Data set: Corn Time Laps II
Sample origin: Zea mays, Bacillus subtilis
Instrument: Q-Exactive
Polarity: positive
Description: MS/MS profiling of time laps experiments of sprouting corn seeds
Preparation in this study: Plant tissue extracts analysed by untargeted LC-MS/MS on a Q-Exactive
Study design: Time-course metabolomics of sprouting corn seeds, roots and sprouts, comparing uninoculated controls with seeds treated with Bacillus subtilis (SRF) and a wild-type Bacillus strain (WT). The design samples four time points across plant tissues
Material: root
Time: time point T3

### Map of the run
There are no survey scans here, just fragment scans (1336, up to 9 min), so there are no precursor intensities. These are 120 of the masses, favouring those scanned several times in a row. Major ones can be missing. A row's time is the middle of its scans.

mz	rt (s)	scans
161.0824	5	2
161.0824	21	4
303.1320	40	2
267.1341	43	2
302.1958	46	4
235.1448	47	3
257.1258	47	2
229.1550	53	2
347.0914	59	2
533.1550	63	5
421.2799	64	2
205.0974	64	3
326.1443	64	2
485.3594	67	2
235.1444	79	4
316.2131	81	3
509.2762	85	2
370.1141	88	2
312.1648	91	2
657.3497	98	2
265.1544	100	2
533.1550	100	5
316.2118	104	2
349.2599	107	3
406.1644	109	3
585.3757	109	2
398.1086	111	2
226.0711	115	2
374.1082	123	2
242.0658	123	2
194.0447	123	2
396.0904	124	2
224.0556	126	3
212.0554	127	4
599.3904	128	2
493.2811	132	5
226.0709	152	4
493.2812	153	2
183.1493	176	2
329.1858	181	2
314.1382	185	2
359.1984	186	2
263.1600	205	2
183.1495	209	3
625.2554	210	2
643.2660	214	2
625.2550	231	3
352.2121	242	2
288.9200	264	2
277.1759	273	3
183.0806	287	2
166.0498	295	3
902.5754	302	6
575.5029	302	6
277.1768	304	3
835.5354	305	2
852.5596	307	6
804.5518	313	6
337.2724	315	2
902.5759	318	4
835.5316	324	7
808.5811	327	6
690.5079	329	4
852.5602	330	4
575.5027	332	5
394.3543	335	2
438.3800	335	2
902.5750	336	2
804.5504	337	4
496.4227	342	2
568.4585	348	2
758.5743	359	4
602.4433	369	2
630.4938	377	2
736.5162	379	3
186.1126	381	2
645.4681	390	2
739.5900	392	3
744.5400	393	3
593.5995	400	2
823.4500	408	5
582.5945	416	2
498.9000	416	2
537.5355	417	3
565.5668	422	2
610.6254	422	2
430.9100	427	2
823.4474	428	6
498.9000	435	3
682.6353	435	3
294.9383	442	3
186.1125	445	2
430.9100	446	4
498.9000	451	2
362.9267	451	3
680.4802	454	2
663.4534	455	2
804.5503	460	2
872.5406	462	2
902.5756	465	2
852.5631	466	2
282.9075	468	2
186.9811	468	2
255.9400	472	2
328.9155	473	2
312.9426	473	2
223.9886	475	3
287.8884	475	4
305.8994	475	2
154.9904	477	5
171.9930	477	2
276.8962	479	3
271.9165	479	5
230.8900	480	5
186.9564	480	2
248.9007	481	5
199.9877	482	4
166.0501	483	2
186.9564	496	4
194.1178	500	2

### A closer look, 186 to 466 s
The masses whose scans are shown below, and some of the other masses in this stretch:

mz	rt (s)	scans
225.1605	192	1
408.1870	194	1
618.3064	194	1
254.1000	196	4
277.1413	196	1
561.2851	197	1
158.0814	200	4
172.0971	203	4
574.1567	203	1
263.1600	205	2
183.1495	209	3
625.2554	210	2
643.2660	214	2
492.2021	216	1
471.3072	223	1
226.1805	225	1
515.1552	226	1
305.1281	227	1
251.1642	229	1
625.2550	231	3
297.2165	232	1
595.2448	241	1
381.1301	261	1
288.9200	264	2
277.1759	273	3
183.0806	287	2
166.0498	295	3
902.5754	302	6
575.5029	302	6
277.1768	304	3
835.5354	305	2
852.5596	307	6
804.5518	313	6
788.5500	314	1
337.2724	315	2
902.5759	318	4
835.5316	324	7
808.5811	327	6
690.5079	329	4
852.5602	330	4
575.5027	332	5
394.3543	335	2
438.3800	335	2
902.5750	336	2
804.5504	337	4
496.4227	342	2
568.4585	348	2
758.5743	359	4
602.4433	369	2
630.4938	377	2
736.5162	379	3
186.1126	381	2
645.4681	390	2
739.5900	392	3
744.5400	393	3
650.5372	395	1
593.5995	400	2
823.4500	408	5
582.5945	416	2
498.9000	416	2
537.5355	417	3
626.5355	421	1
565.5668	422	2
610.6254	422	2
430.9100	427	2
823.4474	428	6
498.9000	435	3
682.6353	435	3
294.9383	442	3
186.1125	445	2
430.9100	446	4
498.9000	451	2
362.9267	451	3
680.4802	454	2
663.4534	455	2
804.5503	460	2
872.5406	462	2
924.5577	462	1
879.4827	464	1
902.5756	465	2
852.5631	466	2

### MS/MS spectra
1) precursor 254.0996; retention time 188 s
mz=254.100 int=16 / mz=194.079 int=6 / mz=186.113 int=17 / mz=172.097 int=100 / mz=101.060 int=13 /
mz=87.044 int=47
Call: [M+Na]+ of C10H17NO5; best candidate, uncertain: 2-[acetyl(2-acetyloxyethyl)amino]ethyl acetate, CC(=O)OCCN(CCOC(C)=O)C(C)=O. Estimated probability 0.65. Class: Carboxylic acids and derivatives.
Possible structures for C10H17NO5 [M+Na]+ (probability): 0.65 2-[acetyl(2-acetyloxyethyl)amino]ethyl acetate, CC(=O)OCCN(CCOC(C)=O)C(C)=O | 0.35 something else
Fragment ions: 87.044 C4H7O2+ | 101.060 C5H9O2+ | 172.097 C8H14NO3+ | 186.113 C9H16NO3+ | 194.079 C8H13NNaO3+ | 254.100 C10H17NNaO5+ (precursor)

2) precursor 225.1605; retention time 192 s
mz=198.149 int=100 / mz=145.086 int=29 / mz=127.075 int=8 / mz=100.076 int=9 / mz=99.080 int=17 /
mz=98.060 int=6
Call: Tentative composition C15H22Na+. This ion alone may not settle the call. Much of the strong signal is not assigned to this ion.

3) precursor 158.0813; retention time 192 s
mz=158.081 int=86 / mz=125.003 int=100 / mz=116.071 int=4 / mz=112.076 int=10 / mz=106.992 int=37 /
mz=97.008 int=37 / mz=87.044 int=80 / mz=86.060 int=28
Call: Tentative composition C7H12NO3+.

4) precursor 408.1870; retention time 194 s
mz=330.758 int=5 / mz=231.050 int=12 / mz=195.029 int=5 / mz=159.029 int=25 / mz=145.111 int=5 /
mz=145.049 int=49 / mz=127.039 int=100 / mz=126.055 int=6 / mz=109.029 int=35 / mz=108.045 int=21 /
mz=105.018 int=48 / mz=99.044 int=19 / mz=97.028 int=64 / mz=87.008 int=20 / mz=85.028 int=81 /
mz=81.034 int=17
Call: The ion is C17H30NO10+. Estimated probability 0.94.
Fragment ions: 81.034 C5H5O+ | 85.028 C4H5O2+ | 87.008 C3H3O3+ | 97.028 C5H5O2+ | 99.044 C5H7O2+ | 105.018 C3H5O4+ | 109.029 C6H5O2+ | 127.039 C6H7O3+ | 145.049 C6H9O4+ | 159.029 C6H7O5+ | 195.029 C9H7O5+ | 231.050 C9H11O7+

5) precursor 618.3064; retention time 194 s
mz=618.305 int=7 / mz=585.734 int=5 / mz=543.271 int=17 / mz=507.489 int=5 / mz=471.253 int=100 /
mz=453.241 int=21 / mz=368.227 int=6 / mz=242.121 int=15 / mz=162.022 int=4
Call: Tentative composition C28H48N3O10S+. This scan alone may not settle the call. Estimated probability 0.75.
Fragment ions: 162.022 C5H8NO3S+ | 242.121 C12H20NO2S+ | 368.227 C16H34NO8+ | 453.241 C23H37N2O5S+ | 471.253 C23H39N2O6S+ | 618.305 C28H48N3O10S+ (precursor)

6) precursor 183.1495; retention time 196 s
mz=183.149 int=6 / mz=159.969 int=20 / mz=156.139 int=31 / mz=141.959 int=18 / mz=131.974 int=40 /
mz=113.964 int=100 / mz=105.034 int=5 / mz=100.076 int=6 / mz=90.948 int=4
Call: The ion is C10H19N2O+. This scan alone may not settle the call. Much of the strong signal is not assigned to this ion.

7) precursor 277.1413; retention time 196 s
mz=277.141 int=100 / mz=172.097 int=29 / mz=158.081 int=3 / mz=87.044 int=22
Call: Tentative composition C14H22NaO4+. This ion alone may not settle the call.

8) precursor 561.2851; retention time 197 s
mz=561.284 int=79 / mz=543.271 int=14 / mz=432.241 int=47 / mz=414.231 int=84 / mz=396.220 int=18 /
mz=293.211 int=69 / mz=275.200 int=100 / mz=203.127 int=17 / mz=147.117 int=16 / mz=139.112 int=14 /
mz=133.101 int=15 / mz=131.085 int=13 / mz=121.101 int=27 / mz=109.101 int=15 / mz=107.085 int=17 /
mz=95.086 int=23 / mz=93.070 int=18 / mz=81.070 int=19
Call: Precursor loses C5H7NO3 to 432.241. Low-mass fragments fit 147.117 C11H15+, 139.112 C9H15O+, 133.101 C10H13+, 131.085 C10H11+, 121.101 C9H13+, 109.101 C8H13+, 107.085 C8H11+, 95.086 C7H11+, 93.070 C7H9+, 81.070 C6H9+.

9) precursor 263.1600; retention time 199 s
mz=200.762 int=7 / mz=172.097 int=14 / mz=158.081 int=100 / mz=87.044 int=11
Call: Tentative composition C11H23N2O5+. Estimated probability 0.80.
Possible structures (probability): 0.06 NCCOCCOCCNC(=O)CCCC(=O)O as [M+H]+ | 0.06 2-(butanoylamino)-5-ethoxy-5-oxopentanoic acid, CCCC(=O)NC(CCC(=O)OCC)C(=O)O as [M+NH4]+ | 0.88 something else
Fragment ions: 87.044 C4H7O2+ | 158.081 C7H12NO3+ | 172.097 C8H14NO3+

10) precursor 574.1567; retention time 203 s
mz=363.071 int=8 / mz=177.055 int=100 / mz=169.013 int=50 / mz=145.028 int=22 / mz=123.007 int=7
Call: Tentative composition C27H28NO13+. Estimated probability 0.66.
Fragment ions: 145.028 C9H5O2+ | 169.013 C7H5O5+ | 177.055 C10H9O3+ | 363.071 C17H15O9+

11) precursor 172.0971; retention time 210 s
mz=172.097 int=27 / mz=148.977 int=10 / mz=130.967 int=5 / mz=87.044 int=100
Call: Tentative composition C8H14NO3+. May be an in-source fragment. Estimated probability 0.80.
Fragment ions: 87.044 C4H7O2+ | 172.097 C8H14NO3+ (precursor)

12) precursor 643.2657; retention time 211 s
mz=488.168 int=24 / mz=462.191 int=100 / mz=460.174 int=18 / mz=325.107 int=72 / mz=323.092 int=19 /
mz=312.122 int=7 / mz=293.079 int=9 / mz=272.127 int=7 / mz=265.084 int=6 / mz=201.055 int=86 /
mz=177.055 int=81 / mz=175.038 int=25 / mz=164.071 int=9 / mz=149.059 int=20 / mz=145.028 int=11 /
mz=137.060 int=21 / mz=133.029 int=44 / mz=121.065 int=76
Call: [M+H]+ of C36H38N2O9; best candidate, uncertain: Cannabisin E, COc1cc(C(O)C(Oc2ccc(C=CC(=O)NCCc3ccc(O)cc3)cc2OC)C(=O)NCCc2ccc(O)cc2)ccc1O. Estimated probability 0.59.
Possible structures for C36H38N2O9 [M+H]+ (probability): 0.59 Cannabisin E, COc1cc(C(O)C(Oc2ccc(C=CC(=O)NCCc3ccc(O)cc3)cc2OC)C(=O)NCCc2ccc(O)cc2)ccc1O | 0.11 COc1cc(C=CC(=O)NCCc2ccc(O)cc2)cc(OC(C(=O)NCCc2ccc(O)cc2)C(O)c2ccc(O)c(OC)c2)c1 | 0.30 something else
Fragment ions: 121.065 C8H9O+ | 133.029 C8H5O2+ | 137.060 C8H9O2+ | 145.028 C9H5O2+ | 149.059 C9H9O2+ | 164.071 C9H10NO2+ | 175.038 C10H7O3+ | 177.055 C10H9O3+ | 201.055 C12H9O3+ | 272.127 C16H18NO3+ | 312.122 C18H18NO4+ | 323.092 C19H15O5+ | 325.107 C19H17O5+ | 460.174 C27H26NO6+ | 462.191 C27H28NO6+

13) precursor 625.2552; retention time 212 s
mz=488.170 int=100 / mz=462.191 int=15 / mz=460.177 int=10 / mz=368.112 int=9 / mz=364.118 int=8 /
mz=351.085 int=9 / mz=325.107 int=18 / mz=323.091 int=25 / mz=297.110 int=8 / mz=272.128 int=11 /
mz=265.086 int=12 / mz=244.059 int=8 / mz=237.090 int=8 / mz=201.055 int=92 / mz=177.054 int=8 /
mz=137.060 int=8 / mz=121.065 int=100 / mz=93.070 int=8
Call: Likely formula C36H36N2O8 ([M+H]+, ion C36H37N2O8+). Estimated probability 0.98.
Possible structures for C36H36N2O8 [M+H]+ (probability): 0.10 Cannabisin D, COc1cc(C2c3cc(O)c(OC)cc3C=C(C(=O)NCCc3ccc(O)cc3)C2C(=O)NCCc2ccc(O)cc2)ccc1O | 0.09 Grossamide or its isomer, COc1cc(C2Oc3c(OC)cc(C=CC(=O)NCCc4ccc(O)cc4)cc3C2C(=O)NCCc2ccc(O)cc2)ccc1O | 0.05 Heliotropamide, COc1cc(C=C2C(=O)N(CCc3ccc(O)cc3)C(c3ccc(O)c(OC)c3)C2C(=O)NCCc2ccc(O)cc2)ccc1O | 0.05 COc1cc(C=C(C(=O)NCCc2ccc(O)cc2)C(=Cc2ccc(O)c(OC)c2)C(=O)NCCc2ccc(O)cc2)ccc1O | 0.05 COc1cc(C2c3cc(O)c(OC)cc3C(=CC(=O)NCCc3ccc(O)cc3)C2C(=O)NCCc2ccc(O)cc2)ccc1O | 0.66 something else
Fragment ions: 93.070 C7H9+ | 121.065 C8H9O+ | 137.060 C8H9O2+ | 177.054 C10H9O3+ | 201.055 C12H9O3+ | 265.086 C17H13O3+ | 272.128 C16H18NO3+ | 323.091 C19H15O5+ | 325.107 C19H17O5+ | 364.118 C21H18NO5+ | 368.112 C20H18NO6+ | 460.177 C27H26NO6+ | 462.191 C27H28NO6+ | 488.170 C28H26NO7+

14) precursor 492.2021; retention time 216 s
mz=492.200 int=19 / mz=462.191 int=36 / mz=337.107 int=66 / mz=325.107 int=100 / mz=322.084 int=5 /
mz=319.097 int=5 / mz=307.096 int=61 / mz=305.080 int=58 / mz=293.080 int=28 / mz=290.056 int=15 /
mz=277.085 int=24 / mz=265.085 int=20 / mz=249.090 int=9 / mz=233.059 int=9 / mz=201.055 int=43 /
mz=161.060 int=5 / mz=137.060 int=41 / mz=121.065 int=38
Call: [M+H]+ of C28H29NO7; best candidate, uncertain: COc1cc(C2Oc3c(OC)cc(C=CC(=O)NCCc4ccc(O)cc4)cc3C2CO)ccc1O. Estimated probability 0.55. Class: 2-arylbenzofuran flavonoids.
Possible structures for C28H29NO7 [M+H]+ (probability): 0.55 COc1cc(C2Oc3c(OC)cc(C=CC(=O)NCCc4ccc(O)cc4)cc3C2CO)ccc1O | 0.45 something else
Fragment ions: 121.065 C8H9O+ | 137.060 C8H9O2+ | 161.060 C10H9O2+ | 201.055 C12H9O3+ | 233.059 C16H9O2+ | 249.090 C17H13O2+ | 265.085 C17H13O3+ | 293.080 C18H13O4+ | 305.080 C19H13O4+ | 307.096 C19H15O4+ | 319.097 C20H15O4+ | 325.107 C19H17O5+ | 337.107 C20H17O5+ | 462.191 C27H28NO6+ | 492.200 C28H30NO7+ (precursor)

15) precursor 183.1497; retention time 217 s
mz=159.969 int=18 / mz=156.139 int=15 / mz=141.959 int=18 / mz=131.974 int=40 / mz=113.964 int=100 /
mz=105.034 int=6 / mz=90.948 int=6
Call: The ion is C10H19N2O+. This scan alone may not settle the call. Much of the strong signal is not assigned to this ion.

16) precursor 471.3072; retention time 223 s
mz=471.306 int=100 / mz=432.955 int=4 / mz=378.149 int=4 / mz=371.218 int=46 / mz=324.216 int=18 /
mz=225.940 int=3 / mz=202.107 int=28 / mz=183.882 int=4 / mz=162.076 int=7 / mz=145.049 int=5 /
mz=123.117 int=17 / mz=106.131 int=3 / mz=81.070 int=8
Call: Tentative composition C24H43N2O7+. Estimated probability 0.78.
Fragment ions: 81.070 C6H9+ | 123.117 C9H15+ | 145.049 C6H9O4+ | 162.076 C6H12NO4+ | 202.107 C9H16NO4+ | 324.216 C18H30NO4+ | 371.218 C18H31N2O6+ | 471.306 C24H43N2O7+ (precursor)

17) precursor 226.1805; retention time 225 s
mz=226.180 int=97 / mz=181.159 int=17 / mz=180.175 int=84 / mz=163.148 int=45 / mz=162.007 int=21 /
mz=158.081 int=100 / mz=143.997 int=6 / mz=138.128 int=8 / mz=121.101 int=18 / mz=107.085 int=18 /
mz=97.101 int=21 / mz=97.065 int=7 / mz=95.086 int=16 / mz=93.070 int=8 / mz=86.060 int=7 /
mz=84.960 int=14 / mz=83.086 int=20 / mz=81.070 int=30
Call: The ion is C13H24NO2+. This scan alone may not settle the call. Estimated probability 0.98.
Possible structures (probability): 0.08 13-amino-13-oxotridecanoic acid, NC(=O)CCCCCCCCCCCC(=O)O as [M+H-H2O]+ (in silico) | 0.03 azacyclotetradecane-2,14-dione, O=C1CCCCCCCCCCCC(=O)N1 as [M+H]+ | 0.03 12-(methylamino)-12-oxododecanoic acid, CNC(=O)CCCCCCCCCCC(=O)O as [M+H-H2O]+ | 0.86 something else
Fragment ions: 81.070 C6H9+ | 83.086 C6H11+ | 86.060 C4H8NO+ | 93.070 C7H9+ | 95.086 C7H11+ | 97.065 C6H9O+ | 97.101 C7H13+ | 107.085 C8H11+ | 121.101 C9H13+ | 138.128 C9H16N+ | 163.148 C12H19+ | 180.175 C12H22N+ | 181.159 C12H21O+ | 226.180 C13H24NO2+ (precursor)

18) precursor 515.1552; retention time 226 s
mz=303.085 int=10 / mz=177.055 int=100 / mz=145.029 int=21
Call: Tentative composition C26H27O11+. Estimated probability 0.90.
Fragment ions: 145.029 C9H5O2+ | 177.055 C10H9O3+ | 303.085 C16H15O6+

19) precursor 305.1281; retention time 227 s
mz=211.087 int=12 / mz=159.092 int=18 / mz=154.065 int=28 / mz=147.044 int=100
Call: Likely formula C19H16N2O2 ([M+H]+, ion C19H17N2O2+). Estimated probability 0.85.
Possible structures for C19H18N2O3 [M+H-H2O]+ (probability): 0.12 N-(p-Coumaroyl) serotonin, O=C(C=Cc1ccc(O)cc1)NCCc1c[nH]c2ccc(O)cc12 | 0.88 something else
Fragment ions: 147.044 C9H7O2+ | 154.065 C11H8N+ | 159.092 C10H11N2+ | 211.087 C13H11N2O+

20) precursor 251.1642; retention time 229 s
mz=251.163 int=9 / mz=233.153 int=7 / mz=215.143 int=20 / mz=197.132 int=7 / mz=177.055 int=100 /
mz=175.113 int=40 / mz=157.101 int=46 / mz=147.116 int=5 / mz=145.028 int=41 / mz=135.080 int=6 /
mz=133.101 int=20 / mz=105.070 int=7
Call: Tentative composition C15H23O3+.

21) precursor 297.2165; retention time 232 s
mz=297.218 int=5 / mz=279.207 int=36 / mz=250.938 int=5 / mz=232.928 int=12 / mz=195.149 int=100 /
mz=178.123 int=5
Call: Likely formula C16H28N2O3 ([M+H]+, ion C16H29N2O3+). Estimated probability 0.76.
Fragment ions: 178.123 C11H16NO+ | 195.149 C11H19N2O+ | 279.207 C16H27N2O2+ | 297.218 C16H29N2O3+ (precursor)

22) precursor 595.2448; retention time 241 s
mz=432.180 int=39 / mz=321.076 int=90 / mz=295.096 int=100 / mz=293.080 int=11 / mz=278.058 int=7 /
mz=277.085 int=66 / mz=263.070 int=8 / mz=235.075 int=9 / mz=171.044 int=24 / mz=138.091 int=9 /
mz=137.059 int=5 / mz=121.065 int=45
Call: Likely formula C35H34N2O7 ([M+H]+, ion C35H35N2O7+). Estimated probability 0.99.
Possible structures for C35H34N2O7 [M+H]+ (probability): 0.48 COc1cc(C2Oc3ccc(C=CC(=O)NCCc4ccc(O)cc4)cc3C2C(=O)NCCc2ccc(O)cc2)ccc1O | 0.52 something else
Fragment ions: 121.065 C8H9O+ | 137.059 C8H9O2+ | 138.091 C8H12NO+ | 171.044 C11H7O2+ | 235.075 C16H11O2+ | 263.070 C17H11O3+ | 277.085 C18H13O3+ | 293.080 C18H13O4+ | 295.096 C18H15O4+ | 321.076 C19H13O5+ | 432.180 C26H26NO5+

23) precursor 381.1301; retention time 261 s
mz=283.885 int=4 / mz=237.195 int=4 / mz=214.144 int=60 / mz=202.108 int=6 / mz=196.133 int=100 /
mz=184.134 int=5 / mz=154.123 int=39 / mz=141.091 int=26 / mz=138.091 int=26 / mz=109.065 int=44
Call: Tentative composition C18H25N2O3S2+. Estimated probability 0.66.
Fragment ions: 109.065 C7H9O+ | 138.091 C8H12NO+ | 141.091 C8H13O2+ | 154.123 C9H16NO+ | 184.134 C10H18NO2+ | 196.133 C11H18NO2+ | 214.144 C11H20NO3+

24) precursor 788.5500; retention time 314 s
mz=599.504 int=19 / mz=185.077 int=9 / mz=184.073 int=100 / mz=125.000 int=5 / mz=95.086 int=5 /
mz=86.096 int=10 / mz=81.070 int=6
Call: Low-mass fragments fit 95.086 C7H11+, 86.096 C5H12N+, 81.070 C6H9+.

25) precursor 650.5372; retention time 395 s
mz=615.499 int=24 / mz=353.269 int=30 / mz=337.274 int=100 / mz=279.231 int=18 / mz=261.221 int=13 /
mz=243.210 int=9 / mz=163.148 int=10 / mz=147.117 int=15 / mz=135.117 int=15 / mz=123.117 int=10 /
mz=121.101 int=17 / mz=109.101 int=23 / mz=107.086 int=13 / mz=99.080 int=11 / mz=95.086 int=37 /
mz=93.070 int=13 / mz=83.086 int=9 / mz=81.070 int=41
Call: Likely formula C39H68O6 ([M+NH4]+, ion C39H72NO6+). Estimated probability 0.98.
Fragment ions: 81.070 C6H9+ | 83.086 C6H11+ | 93.070 C7H9+ | 95.086 C7H11+ | 99.080 C6H11O+ | 107.086 C8H11+ | 109.101 C8H13+ | 121.101 C9H13+ | 123.117 C9H15+ | 135.117 C10H15+ | 147.117 C11H15+ | 163.148 C12H19+ | 243.210 C18H27+ | 261.221 C18H29O+ | 279.231 C18H31O2+ | 337.274 C21H37O3+ | 353.269 C21H37O4+ | 615.499 C39H67O5+

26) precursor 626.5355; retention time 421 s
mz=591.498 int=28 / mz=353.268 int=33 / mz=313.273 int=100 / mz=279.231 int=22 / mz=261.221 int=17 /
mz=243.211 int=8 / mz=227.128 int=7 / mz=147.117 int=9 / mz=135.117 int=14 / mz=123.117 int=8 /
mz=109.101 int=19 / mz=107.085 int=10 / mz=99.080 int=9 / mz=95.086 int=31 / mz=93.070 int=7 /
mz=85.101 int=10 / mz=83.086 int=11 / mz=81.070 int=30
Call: Tentative composition C37H72NO6+.
Fragment ions: 81.070 C6H9+ | 83.086 C6H11+ | 85.101 C6H13+ | 93.070 C7H9+ | 95.086 C7H11+ | 99.080 C6H11O+ | 107.085 C8H11+ | 109.101 C8H13+ | 123.117 C9H15+ | 135.117 C10H15+ | 147.117 C11H15+ | 227.128 C12H19O4+ | 243.211 C18H27+ | 261.221 C18H29O+ | 279.231 C18H31O2+ | 313.273 C19H37O3+ | 353.268 C21H37O4+ | 591.498 C37H67O5+

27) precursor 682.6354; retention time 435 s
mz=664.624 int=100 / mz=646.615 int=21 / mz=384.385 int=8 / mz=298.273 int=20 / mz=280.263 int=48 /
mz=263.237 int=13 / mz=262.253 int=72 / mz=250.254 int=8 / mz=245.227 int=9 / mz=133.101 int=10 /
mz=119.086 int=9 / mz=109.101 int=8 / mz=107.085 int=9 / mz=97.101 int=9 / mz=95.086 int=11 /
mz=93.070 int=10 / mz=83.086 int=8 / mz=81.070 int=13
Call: Likely formula C42H83NO5 ([M+H]+, ion C42H84NO5+). Estimated probability 0.98.
Fragment ions: 81.070 C6H9+ | 83.086 C6H11+ | 93.070 C7H9+ | 95.086 C7H11+ | 97.101 C7H13+ | 107.085 C8H11+ | 109.101 C8H13+ | 119.086 C9H11+ | 133.101 C10H13+ | 245.227 C18H29+ | 250.254 C17H32N+ | 262.253 C18H32N+ | 263.237 C18H31O+ | 280.263 C18H34NO+ | 384.385 C24H50NO2+ | 646.615 C42H80NO3+ | 664.624 C42H82NO4+

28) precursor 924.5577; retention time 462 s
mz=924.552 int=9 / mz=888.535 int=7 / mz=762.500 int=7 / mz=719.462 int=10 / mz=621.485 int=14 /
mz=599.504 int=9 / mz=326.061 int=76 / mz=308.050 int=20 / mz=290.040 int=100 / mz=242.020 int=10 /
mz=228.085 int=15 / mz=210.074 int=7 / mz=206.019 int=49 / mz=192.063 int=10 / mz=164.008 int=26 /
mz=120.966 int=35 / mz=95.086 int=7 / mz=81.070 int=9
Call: Likely formula C47H84NO13P ([M+Na]+, ion C47H84NNaO13P+). Estimated probability 0.95. Class: Glycerophospholipids.
Possible structures for C47H84NO13P [M+Na]+ (probability): 0.09 CCCCCC=CCC=CCC=CCC=CCCCC(=O)OC(COC(=O)CCCCCCCCCCCCCCC)COP(=O)(O)OCCNCC1(O)OCC(O)C(O)C1O | 0.05 CCCCCC=CCC=CCCCCCCCC(=O)OCC(COP(=O)(O)OCCNCC1(O)OCC(O)C(O)C1O)OC(=O)CCCCCCCC=CCC=CCCCCC (in silico) | 0.86 something else
Fragment ions: 81.070 C6H9+ | 95.086 C7H11+ | 164.008 C2H8NNaO4P+ | 192.063 C8H11NNaO3+ | 206.019 C4H10NNaO5P+ | 210.074 C8H13NNaO4+ | 228.085 C8H15NNaO5+ | 242.020 C7H10NNaO5P+ | 290.040 C8H14NNaO7P+ | 599.504 C39H67O4+ | 924.552 C47H84NNaO13P+ (precursor)

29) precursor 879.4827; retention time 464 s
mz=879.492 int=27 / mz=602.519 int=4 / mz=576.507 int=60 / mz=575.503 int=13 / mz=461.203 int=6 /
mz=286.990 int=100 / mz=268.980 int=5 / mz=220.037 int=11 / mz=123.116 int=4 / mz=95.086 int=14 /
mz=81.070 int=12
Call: Low-mass fragments fit 95.086 C7H11+, 81.070 C6H9+.

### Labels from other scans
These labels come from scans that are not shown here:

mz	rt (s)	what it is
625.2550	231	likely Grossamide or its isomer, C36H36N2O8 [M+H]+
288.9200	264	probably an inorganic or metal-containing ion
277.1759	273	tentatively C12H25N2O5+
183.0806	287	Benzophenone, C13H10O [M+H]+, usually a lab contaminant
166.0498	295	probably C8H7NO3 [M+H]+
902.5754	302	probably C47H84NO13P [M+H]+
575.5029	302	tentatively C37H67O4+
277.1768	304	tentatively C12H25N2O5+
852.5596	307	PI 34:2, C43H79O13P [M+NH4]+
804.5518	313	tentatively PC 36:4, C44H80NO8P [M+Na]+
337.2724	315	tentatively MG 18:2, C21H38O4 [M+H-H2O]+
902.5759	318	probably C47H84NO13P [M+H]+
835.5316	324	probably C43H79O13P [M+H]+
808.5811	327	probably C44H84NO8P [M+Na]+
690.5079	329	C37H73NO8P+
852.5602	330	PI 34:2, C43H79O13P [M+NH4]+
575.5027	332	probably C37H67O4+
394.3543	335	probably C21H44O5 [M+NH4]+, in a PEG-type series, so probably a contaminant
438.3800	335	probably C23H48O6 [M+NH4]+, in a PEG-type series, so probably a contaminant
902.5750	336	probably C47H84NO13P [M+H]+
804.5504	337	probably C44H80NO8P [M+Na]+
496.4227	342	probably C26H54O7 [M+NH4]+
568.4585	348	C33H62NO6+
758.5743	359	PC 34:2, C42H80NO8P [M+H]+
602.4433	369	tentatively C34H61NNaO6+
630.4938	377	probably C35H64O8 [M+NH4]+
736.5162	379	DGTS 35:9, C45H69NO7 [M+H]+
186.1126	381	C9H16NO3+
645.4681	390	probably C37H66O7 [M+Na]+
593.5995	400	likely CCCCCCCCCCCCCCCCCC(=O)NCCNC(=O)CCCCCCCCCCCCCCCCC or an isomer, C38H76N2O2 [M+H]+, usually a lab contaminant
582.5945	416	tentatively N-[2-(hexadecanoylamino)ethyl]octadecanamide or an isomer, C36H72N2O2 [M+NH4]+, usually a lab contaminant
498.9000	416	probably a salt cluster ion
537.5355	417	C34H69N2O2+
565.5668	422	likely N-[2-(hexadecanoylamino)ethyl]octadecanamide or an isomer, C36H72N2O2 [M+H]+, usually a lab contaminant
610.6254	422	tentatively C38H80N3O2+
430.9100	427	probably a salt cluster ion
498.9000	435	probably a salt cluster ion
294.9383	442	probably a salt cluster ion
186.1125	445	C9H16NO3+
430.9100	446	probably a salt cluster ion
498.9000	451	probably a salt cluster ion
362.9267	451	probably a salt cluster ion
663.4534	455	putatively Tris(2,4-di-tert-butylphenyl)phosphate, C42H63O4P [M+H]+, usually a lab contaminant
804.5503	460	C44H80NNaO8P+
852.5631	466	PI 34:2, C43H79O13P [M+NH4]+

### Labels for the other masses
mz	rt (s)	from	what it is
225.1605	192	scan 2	tentatively C15H22Na+ (the spectrum may be mixed)
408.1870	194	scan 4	C17H30NO10+
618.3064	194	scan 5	tentatively C28H48N3O10S+
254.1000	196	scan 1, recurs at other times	tentatively 2-[acetyl(2-acetyloxyethyl)amino]ethyl acetate, C10H17NO5 [M+Na]+, usually a lab contaminant (perhaps background, or a peak's tail)
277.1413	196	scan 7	tentatively C14H22NaO4+
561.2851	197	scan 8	unlabelled
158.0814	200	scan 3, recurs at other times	tentatively C7H12NO3+ (perhaps background, or a peak's tail)
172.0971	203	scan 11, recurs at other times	tentatively C8H14NO3+ (perhaps background, or a peak's tail)
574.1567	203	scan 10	tentatively C27H28NO13+
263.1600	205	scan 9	tentatively C11H23N2O5+
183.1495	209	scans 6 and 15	probably C10H19N2O+ (the spectrum may be mixed)
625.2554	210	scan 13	probably C36H36N2O8 [M+H]+
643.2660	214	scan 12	tentatively Cannabisin E, C36H38N2O9 [M+H]+
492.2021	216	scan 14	tentatively COc1cc(C2Oc3c(OC)cc(C=CC(=O)NCCc4ccc(O)cc4)cc3C2CO)ccc1O, C28H29NO7 [M+H]+
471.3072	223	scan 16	tentatively C24H43N2O7+
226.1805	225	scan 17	probably C13H24NO2+
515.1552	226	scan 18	tentatively C26H27O11+
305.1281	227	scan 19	probably C19H16N2O2 [M+H]+
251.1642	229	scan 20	tentatively C15H23O3+
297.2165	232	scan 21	probably C16H28N2O3 [M+H]+
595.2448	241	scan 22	probably C35H34N2O7 [M+H]+
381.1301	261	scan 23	tentatively C18H25N2O3S2+
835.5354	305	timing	probably [M+H]+ of the molecule that gives 852.5596 (PI 34:2)
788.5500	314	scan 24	unlabelled
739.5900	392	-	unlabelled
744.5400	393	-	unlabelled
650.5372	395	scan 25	probably C39H68O6 [M+NH4]+
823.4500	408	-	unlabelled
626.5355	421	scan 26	tentatively C37H72NO6+
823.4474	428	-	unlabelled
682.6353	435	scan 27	probably C42H83NO5 [M+H]+
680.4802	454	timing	probably [M+NH4]+ of the molecule that gives 663.4534 (putatively Tris(2,4-di-tert-butylphenyl)phosphate), usually a lab contaminant
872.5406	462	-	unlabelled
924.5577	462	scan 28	probably C47H84NO13P [M+Na]+
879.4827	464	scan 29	unlabelled
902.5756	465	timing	probably [M+H]+ of the molecule that gives 924.5577 (C47H84NO13P)

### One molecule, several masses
- At 307 s, 2 masses probably come from one molecule, PI 34:2 (C43H79O13P): 852.5596 [M+NH4]+ and 835.5354 [M+H]+.
- At 455 s, 2 masses probably come from one molecule, putatively Tris(2,4-di-tert-butylphenyl)phosphate (C42H63O4P), usually a lab contaminant: 663.4534 [M+H]+ and 680.4802 [M+NH4]+.
- At 462 s, 2 masses probably come from one molecule, C47H84NO13P: 924.5577 [M+Na]+ and 902.5756 [M+H]+.